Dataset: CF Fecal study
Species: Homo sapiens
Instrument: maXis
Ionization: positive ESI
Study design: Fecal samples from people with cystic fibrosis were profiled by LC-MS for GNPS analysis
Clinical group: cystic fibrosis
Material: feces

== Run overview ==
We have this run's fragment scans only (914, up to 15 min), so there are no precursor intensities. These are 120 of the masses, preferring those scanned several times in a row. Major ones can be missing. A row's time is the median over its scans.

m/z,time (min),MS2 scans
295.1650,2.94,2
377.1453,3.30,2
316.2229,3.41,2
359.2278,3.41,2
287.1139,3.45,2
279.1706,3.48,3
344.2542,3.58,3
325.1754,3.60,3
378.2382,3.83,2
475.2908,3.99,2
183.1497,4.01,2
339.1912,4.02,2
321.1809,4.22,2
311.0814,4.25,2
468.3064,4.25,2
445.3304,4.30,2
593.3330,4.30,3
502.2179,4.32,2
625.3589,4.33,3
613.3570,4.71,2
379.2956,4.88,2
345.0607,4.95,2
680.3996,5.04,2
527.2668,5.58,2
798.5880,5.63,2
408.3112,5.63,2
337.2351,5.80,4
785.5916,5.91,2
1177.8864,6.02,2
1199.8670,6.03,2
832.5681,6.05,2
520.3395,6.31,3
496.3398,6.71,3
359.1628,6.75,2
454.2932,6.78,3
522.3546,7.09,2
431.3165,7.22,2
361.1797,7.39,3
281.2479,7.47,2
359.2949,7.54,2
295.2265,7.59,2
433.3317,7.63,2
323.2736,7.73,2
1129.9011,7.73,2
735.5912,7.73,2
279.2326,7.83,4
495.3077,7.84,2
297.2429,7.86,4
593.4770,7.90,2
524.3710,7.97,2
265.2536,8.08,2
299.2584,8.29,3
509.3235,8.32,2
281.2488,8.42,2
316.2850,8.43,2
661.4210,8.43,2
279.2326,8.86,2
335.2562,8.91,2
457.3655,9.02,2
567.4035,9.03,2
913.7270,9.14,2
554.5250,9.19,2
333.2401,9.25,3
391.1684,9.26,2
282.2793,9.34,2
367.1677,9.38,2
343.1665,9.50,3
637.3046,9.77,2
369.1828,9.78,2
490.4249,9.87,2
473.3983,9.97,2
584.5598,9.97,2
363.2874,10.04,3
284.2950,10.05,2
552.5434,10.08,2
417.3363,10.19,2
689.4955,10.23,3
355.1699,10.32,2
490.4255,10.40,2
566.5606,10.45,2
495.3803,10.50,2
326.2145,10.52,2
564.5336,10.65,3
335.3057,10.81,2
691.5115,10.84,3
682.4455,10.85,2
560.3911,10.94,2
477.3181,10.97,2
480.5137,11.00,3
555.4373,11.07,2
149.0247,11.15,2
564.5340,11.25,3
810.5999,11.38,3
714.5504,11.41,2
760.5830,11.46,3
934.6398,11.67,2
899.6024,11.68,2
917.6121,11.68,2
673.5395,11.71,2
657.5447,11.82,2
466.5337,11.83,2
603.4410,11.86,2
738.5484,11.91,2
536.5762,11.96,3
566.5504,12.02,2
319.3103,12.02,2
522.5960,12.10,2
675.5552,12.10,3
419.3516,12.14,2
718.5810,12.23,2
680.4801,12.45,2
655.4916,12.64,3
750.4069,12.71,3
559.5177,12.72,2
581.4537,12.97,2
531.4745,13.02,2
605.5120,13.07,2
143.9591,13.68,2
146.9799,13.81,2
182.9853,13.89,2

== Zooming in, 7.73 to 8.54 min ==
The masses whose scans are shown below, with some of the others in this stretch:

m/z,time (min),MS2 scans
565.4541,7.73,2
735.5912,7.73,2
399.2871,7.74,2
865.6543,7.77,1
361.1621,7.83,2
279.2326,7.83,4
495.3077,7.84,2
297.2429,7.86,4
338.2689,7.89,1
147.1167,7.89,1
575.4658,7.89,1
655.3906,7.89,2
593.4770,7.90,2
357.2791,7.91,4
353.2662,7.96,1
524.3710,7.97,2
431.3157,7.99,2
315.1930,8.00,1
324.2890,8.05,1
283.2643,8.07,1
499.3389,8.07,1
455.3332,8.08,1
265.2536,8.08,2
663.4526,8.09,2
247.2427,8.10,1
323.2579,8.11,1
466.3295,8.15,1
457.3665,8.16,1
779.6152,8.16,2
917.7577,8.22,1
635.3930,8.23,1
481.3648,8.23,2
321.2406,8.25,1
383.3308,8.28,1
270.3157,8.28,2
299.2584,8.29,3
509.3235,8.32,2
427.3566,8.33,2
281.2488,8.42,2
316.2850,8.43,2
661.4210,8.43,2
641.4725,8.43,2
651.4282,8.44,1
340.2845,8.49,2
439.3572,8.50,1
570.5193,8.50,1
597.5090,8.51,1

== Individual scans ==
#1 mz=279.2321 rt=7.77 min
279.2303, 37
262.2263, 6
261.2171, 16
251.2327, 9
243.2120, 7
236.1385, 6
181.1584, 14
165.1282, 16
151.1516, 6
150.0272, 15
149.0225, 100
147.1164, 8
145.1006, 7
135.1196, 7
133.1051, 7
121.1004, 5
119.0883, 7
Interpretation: Ion formula C18H31O2+; adduct and structure open. A better scan would help confirm this. Much of the strong signal is not assigned to this ion.

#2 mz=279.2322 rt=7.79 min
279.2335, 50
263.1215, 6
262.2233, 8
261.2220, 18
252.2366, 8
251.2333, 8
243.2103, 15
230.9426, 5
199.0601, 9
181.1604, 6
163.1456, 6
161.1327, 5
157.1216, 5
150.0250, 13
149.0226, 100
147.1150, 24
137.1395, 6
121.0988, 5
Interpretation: Ion formula probably C18H31O2+. Much of the strong signal is not assigned to this ion.

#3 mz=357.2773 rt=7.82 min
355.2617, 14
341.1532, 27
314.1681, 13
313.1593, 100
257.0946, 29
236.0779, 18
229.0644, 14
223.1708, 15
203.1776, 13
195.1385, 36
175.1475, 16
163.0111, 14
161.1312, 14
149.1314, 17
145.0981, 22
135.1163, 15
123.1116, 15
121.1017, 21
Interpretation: Ion formula C24H37O2+; adduct and structure open. A better scan would help confirm this. Much of the strong signal is not assigned to this ion.

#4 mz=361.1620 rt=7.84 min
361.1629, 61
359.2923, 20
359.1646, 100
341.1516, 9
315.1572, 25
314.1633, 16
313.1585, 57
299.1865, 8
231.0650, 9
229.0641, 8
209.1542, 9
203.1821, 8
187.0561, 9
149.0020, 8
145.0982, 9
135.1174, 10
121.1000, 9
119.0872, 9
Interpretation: Ion formula probably C18H26NaO6+. Much of the strong signal is not assigned to this ion.

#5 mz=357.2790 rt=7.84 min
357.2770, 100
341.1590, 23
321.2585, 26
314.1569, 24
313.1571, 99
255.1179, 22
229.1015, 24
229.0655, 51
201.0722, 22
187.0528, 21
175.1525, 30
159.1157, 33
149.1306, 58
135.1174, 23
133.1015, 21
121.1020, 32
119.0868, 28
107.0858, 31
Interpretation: Ion formula probably C24H37O2+. Much of the strong signal is not assigned to this ion.

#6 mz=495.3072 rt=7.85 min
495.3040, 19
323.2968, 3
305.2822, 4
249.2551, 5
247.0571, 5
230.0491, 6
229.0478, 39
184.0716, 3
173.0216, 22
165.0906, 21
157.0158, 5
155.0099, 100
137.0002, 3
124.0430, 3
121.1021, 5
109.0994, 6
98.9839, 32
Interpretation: Probably LPG O-18:2, C24H47O8P, as [M+H]+. Confidence 0.73.
Peak assignments:
495.3040 C24H48O8P+ (precursor)
247.0571 C6H16O8P+
229.0478 C6H14O7P+
173.0216 C3H10O6P+
165.0906 C10H13O2+
155.0099 C3H8O5P+
121.1021 C9H13+
98.9839 H4O4P+

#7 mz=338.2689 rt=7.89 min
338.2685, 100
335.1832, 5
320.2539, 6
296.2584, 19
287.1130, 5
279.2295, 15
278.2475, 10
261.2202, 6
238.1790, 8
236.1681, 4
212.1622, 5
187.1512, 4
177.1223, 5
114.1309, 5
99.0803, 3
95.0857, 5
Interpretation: Ion formula C20H36NO3+; adduct and structure open.

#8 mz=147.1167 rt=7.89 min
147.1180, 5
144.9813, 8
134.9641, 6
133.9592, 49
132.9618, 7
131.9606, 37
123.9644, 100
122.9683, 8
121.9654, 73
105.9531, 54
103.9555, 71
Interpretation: Ion formula probably C11H15+. Possibly formed in the source. Much of the strong signal is not assigned to this ion.

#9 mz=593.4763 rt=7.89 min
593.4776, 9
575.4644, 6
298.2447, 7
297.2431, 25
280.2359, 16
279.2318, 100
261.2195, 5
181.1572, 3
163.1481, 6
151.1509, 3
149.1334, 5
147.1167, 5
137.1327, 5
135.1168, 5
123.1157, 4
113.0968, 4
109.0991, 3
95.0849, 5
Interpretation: Ion formula C36H65O6+; adduct and structure open. Confidence 1.00.
Peak assignments:
593.4776 C36H65O6+ (precursor)
575.4644 C36H63O5+ (H2O lost)
297.2431 C18H33O3+
279.2318 C18H31O2+
163.1481 C12H19+
149.1334 C11H17+
147.1167 C11H15+
137.1327 C10H17+
135.1168 C10H15+
95.0849 C7H11+

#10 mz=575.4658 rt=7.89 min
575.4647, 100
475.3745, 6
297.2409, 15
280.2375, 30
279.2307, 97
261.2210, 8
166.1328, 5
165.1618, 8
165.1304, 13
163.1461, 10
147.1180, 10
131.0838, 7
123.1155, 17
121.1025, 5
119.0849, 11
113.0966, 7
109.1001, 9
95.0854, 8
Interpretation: Ion formula probably C36H63O5+. Another ion of the same compound would help confirm this. Confidence 0.89.
Peak assignments:
575.4647 C36H63O5+ (precursor)
297.2409 C18H33O3+
279.2307 C18H31O2+
261.2210 C18H29O+
119.0849 C9H11+
113.0966 C7H13O+
95.0854 C7H11+

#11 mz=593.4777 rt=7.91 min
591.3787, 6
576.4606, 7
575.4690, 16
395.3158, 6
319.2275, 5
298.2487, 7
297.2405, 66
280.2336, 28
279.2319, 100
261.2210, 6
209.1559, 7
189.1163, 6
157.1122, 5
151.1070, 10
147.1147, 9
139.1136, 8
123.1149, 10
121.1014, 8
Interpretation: Possibly a dimer of the ion at 297.2405. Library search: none. No confident formula. Mass differences fit H2O to 575.4690. Fragments with one fitting formula: 151.1070 C5H15N2O3+, 121.1014 C9H13+.

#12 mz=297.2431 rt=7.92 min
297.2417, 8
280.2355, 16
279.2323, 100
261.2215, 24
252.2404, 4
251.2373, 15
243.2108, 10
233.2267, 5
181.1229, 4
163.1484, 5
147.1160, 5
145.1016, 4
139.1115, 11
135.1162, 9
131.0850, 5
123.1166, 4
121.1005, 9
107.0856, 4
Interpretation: Ion formula C18H33O3+; adduct and structure open. Confidence 1.00.
Peak assignments:
297.2417 C18H33O3+ (precursor)
279.2323 C18H31O2+ (H2O lost)
261.2215 C18H29O+ (2 H2O lost)
251.2373 C17H31O+ (CH2O2 lost)
243.2108 C18H27+ (3 H2O lost)
233.2267 C17H29+ (CH2O2 + H2O lost)
181.1229 C11H17O2+
163.1484 C12H19+
147.1160 C11H15+
145.1016 C11H13+
139.1115 C9H15O+
135.1162 C10H15+
131.0850 C10H11+
123.1166 C9H15+
121.1005 C9H13+
107.0856 C8H11+

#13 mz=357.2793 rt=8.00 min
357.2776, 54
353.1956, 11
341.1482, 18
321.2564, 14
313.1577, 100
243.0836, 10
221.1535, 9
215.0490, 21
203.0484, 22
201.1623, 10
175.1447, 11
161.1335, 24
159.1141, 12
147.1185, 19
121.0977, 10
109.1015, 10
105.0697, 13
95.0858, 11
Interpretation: Ion formula probably C24H37O2+. Much of the strong signal is not assigned to this ion.

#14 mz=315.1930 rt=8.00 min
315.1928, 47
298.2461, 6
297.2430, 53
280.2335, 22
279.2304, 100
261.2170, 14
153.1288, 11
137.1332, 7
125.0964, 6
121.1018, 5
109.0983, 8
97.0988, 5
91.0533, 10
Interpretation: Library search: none. No confident formula. Fragments with one fitting formula: 137.1332 C10H17+, 125.0964 C8H13O+, 121.1018 C9H13+, 91.0533 C7H7+.

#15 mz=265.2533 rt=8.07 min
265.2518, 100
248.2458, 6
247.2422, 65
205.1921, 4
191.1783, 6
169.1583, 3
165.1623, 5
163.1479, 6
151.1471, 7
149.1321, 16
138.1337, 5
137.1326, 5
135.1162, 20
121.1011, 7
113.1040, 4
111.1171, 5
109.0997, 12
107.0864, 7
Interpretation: Ion formula C18H33O+; adduct and structure open. Confidence 1.00. Likely class: Fatty Acyls.
Peak assignments:
265.2518 C18H33O+ (precursor)
247.2422 C18H31+ (H2O lost)
169.1583 C11H21O+ (C7H12 lost)
163.1479 C12H19+
151.1471 C11H19+
149.1321 C11H17+
137.1326 C10H17+
135.1162 C10H15+
121.1011 C9H13+
111.1171 C8H15+
107.0864 C8H11+

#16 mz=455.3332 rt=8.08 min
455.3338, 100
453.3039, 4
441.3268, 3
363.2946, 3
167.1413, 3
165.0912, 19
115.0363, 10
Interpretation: Ion formula probably C24H48NaO6+. A better scan would help confirm this. Confidence 0.69.
Peak assignments:
455.3338 C24H48NaO6+ (precursor)
167.1413 C9H20NaO+
165.0912 C10H13O2+
115.0363 C3H8NaO3+
Chance of each structure for C24H48O6 [M+Na]+:
Octadecyl D-glucoside, CCCCCCCCCCCCCCCCCCOC1OC(CO)C(O)C(O)C1O (0.22)
3-(2,3-Dihydroxypropoxy)-2-hydroxypropyl stearate, CCCCCCCCCCCCCCCCCC(=O)OCC(O)COCC(O)CO (0.05)
not listed (0.73)

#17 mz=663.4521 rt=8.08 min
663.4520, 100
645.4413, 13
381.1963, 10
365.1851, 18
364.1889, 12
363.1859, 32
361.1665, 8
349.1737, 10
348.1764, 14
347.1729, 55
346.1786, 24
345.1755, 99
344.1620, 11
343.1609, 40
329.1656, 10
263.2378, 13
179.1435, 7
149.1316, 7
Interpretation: Best formula C34H56F2N8O3 as [M+H]+; not identified further.
Peak assignments:
663.4520 C34H57F2N8O3+ (precursor)
645.4413 C34H55F2N8O2+ (H2O lost)
149.1316 C11H17+

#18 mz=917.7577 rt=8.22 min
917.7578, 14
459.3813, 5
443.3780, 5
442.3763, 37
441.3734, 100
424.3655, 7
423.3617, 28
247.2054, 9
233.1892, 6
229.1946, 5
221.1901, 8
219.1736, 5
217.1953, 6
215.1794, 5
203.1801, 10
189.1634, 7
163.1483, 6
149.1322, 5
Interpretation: Ion formula C60H101O6+; adduct and structure open. Confidence 0.97. Likely class: Prenol lipids.
Peak assignments:
917.7578 C60H101O6+ (precursor)
459.3813 C30H51O3+
441.3734 C30H49O2+
423.3617 C30H47O+
247.2054 C17H27O+
233.1892 C16H25O+
229.1946 C17H25+
221.1901 C15H25O+
219.1736 C15H23O+
217.1953 C16H25+
215.1794 C16H23+
203.1801 C15H23+
189.1634 C14H21+
163.1483 C12H19+
149.1322 C11H17+

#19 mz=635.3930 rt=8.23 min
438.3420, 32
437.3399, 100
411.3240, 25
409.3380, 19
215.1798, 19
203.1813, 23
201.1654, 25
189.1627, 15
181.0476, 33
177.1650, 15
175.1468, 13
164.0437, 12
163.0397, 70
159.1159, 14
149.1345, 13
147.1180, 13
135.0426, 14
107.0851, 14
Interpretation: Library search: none. No confident formula. Fragments with one fitting formula: 107.0851 C8H11+.

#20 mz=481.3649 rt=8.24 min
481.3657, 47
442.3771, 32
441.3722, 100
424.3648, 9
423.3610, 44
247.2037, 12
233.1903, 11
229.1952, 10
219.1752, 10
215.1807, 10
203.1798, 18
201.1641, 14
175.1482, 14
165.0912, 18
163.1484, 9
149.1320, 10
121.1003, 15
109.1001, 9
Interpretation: Likely formula C30H50O3 ([M+Na]+, ion C30H50NaO3+). Confidence 0.84.
Peak assignments:
481.3657 C30H50NaO3+ (precursor)
247.2037 C15H28NaO+
233.1903 C16H25O+
229.1952 C17H25+
219.1752 C15H23O+
203.1798 C15H23+
201.1641 C15H21+
175.1482 C13H19+
165.0912 C10H13O2+
163.1484 C12H19+
149.1320 C11H17+
121.1003 C9H13+

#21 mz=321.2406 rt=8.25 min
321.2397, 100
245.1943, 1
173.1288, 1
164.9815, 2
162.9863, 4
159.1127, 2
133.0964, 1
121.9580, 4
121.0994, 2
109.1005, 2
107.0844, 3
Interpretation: Ion formula C18H34NaO3+; adduct and structure open. Another ion of the same compound would help confirm this.

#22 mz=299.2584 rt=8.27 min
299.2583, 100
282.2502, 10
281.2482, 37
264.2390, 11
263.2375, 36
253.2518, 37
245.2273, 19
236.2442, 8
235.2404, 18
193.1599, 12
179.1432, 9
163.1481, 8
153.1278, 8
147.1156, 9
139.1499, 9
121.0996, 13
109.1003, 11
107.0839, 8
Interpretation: Likely formula C18H34O3 ([M+H]+, ion C18H35O3+).

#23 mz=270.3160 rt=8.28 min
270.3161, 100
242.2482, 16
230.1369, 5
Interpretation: Ion formula C18H40N+; adduct and structure open. A better scan would help confirm this.

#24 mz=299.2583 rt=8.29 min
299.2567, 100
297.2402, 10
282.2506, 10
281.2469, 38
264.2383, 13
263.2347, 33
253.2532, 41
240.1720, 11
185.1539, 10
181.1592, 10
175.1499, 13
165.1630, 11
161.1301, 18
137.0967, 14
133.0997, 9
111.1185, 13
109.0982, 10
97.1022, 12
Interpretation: Ion formula C18H35O3+; adduct and structure open.

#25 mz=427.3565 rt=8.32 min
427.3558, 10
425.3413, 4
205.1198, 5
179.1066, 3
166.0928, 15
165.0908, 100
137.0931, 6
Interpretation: Likely formula C29H46O2 ([M+H]+, ion C29H47O2+). Confidence 0.76. Likely class: Prenol lipids.
Peak assignments:
427.3558 C29H47O2+ (precursor)
165.0908 C10H13O2+

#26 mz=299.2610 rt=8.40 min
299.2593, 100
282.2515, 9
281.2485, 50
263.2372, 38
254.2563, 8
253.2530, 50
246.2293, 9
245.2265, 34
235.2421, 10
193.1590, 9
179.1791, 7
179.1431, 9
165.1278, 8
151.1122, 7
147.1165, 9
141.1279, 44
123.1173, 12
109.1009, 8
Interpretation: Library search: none. No confident formula.

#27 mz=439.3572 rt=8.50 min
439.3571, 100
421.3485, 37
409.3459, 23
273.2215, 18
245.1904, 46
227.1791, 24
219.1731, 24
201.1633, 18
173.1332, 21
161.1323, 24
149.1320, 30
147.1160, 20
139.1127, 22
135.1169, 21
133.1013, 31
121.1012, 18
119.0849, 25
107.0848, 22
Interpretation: Ion formula C30H47O2+; adduct and structure open. Confidence 1.00.
Peak assignments:
439.3571 C30H47O2+ (precursor)
421.3485 C30H45O+ (H2O lost)
409.3459 C29H45O+ (CH2O lost)
273.2215 C19H29O+
245.1904 C17H25O+
227.1791 C17H23+
219.1731 C15H23O+
201.1633 C15H21+
173.1332 C13H17+
161.1323 C12H17+
149.1320 C11H17+
147.1160 C11H15+
135.1169 C10H15+
133.1013 C10H13+
121.1012 C9H13+
119.0849 C9H11+
107.0848 C8H11+

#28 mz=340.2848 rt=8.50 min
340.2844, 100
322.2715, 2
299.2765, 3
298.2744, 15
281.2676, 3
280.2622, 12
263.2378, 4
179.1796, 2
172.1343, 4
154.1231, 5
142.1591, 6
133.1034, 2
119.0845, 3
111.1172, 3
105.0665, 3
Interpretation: Ion formula C20H38NO3+; adduct and structure open. Confidence 0.99.
Peak assignments:
340.2844 C20H38NO3+ (precursor)
298.2744 C18H36NO2+ (C2H2O lost)
280.2622 C18H34NO+ (C2H4O2 lost)
263.2378 C18H31O+ (C2H7NO2 lost)
179.1796 C13H23+
154.1231 C9H16NO+
142.1591 C9H20N+
119.0845 C9H11+
111.1172 C8H15+

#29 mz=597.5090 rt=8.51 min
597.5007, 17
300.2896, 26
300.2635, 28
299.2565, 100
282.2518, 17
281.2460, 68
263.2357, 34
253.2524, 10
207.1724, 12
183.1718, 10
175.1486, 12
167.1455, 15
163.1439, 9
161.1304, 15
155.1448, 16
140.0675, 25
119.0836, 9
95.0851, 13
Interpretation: Ion formula C36H69O6+; adduct and structure open. Confidence 0.92.
Peak assignments:
299.2565 C18H35O3+
281.2460 C18H33O2+
263.2357 C18H31O+
253.2524 C17H33O+
175.1486 C13H19+
95.0851 C7H11+

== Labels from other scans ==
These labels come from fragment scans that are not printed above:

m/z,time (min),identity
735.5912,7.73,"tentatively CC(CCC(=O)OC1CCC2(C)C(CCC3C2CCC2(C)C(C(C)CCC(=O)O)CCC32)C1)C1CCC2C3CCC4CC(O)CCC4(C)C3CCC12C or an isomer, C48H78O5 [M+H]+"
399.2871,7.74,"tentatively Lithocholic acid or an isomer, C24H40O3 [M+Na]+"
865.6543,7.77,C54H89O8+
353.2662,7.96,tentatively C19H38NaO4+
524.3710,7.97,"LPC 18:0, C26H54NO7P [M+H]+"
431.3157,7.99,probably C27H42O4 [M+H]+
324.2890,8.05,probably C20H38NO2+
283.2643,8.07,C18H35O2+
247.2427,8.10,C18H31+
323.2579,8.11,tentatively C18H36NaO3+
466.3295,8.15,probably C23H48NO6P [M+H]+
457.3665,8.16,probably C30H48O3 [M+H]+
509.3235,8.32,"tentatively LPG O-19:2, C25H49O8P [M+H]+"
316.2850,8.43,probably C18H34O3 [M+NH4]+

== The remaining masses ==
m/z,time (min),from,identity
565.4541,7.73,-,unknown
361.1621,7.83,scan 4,tentatively C18H26NaO6+ (the spectrum may be mixed)
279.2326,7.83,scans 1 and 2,probably C18H31O2+ (the spectrum may be mixed)
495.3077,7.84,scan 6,"likely LPG O-18:2, C24H47O8P [M+H]+"
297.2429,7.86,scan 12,C18H33O3+
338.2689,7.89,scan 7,probably C20H36NO3+
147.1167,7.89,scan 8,tentatively C11H15+ (the spectrum may be mixed)
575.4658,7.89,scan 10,tentatively C36H63O5+
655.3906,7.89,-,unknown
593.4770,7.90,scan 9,C36H65O6+
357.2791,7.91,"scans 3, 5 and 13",probably C24H37O2+ (the spectrum may be mixed)
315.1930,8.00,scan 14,unknown
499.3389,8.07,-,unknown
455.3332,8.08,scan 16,tentatively C24H48NaO6+
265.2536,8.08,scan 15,C18H33O+
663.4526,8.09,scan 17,probably C34H56F2N8O3 [M+H]+
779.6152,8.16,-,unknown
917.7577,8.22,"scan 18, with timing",probably [2M+H]+ of the molecule that gives 481.3648 (C30H50O3)
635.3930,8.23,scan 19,unknown
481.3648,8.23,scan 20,probably C30H50O3 [M+Na]+
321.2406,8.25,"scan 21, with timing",probably [M+Na]+ of the molecule that gives 299.2584 (C18H34O3)
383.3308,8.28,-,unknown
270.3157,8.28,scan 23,probably C18H40N+
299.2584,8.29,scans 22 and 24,probably C18H34O3 [M+H]+
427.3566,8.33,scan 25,probably C29H46O2 [M+H]+
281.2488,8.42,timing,probably [M+H-H2O]+ of the molecule that gives 316.2850 (C18H34O3)
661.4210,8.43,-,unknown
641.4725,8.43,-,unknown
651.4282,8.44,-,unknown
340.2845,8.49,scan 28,C20H38NO3+
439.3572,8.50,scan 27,C30H47O2+
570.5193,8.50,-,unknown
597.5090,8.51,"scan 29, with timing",probably [2M+H]+ of the molecule that gives 316.2850 (C18H34O3)

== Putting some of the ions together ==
- At 8.23 min, 2 masses probably come from one molecule, C30H50O3: 481.3648 [M+Na]+ and 917.7577 [2M+H]+.
- At 8.29 min, 2 masses probably come from one molecule, C18H34O3: 299.2584 [M+H]+ and 321.2406 [M+Na]+.
- At 8.43 min, 3 masses probably come from one molecule, C18H34O3: 316.2850 [M+NH4]+, 281.2488 [M+H-H2O]+ and 597.5090 [2M+H]+.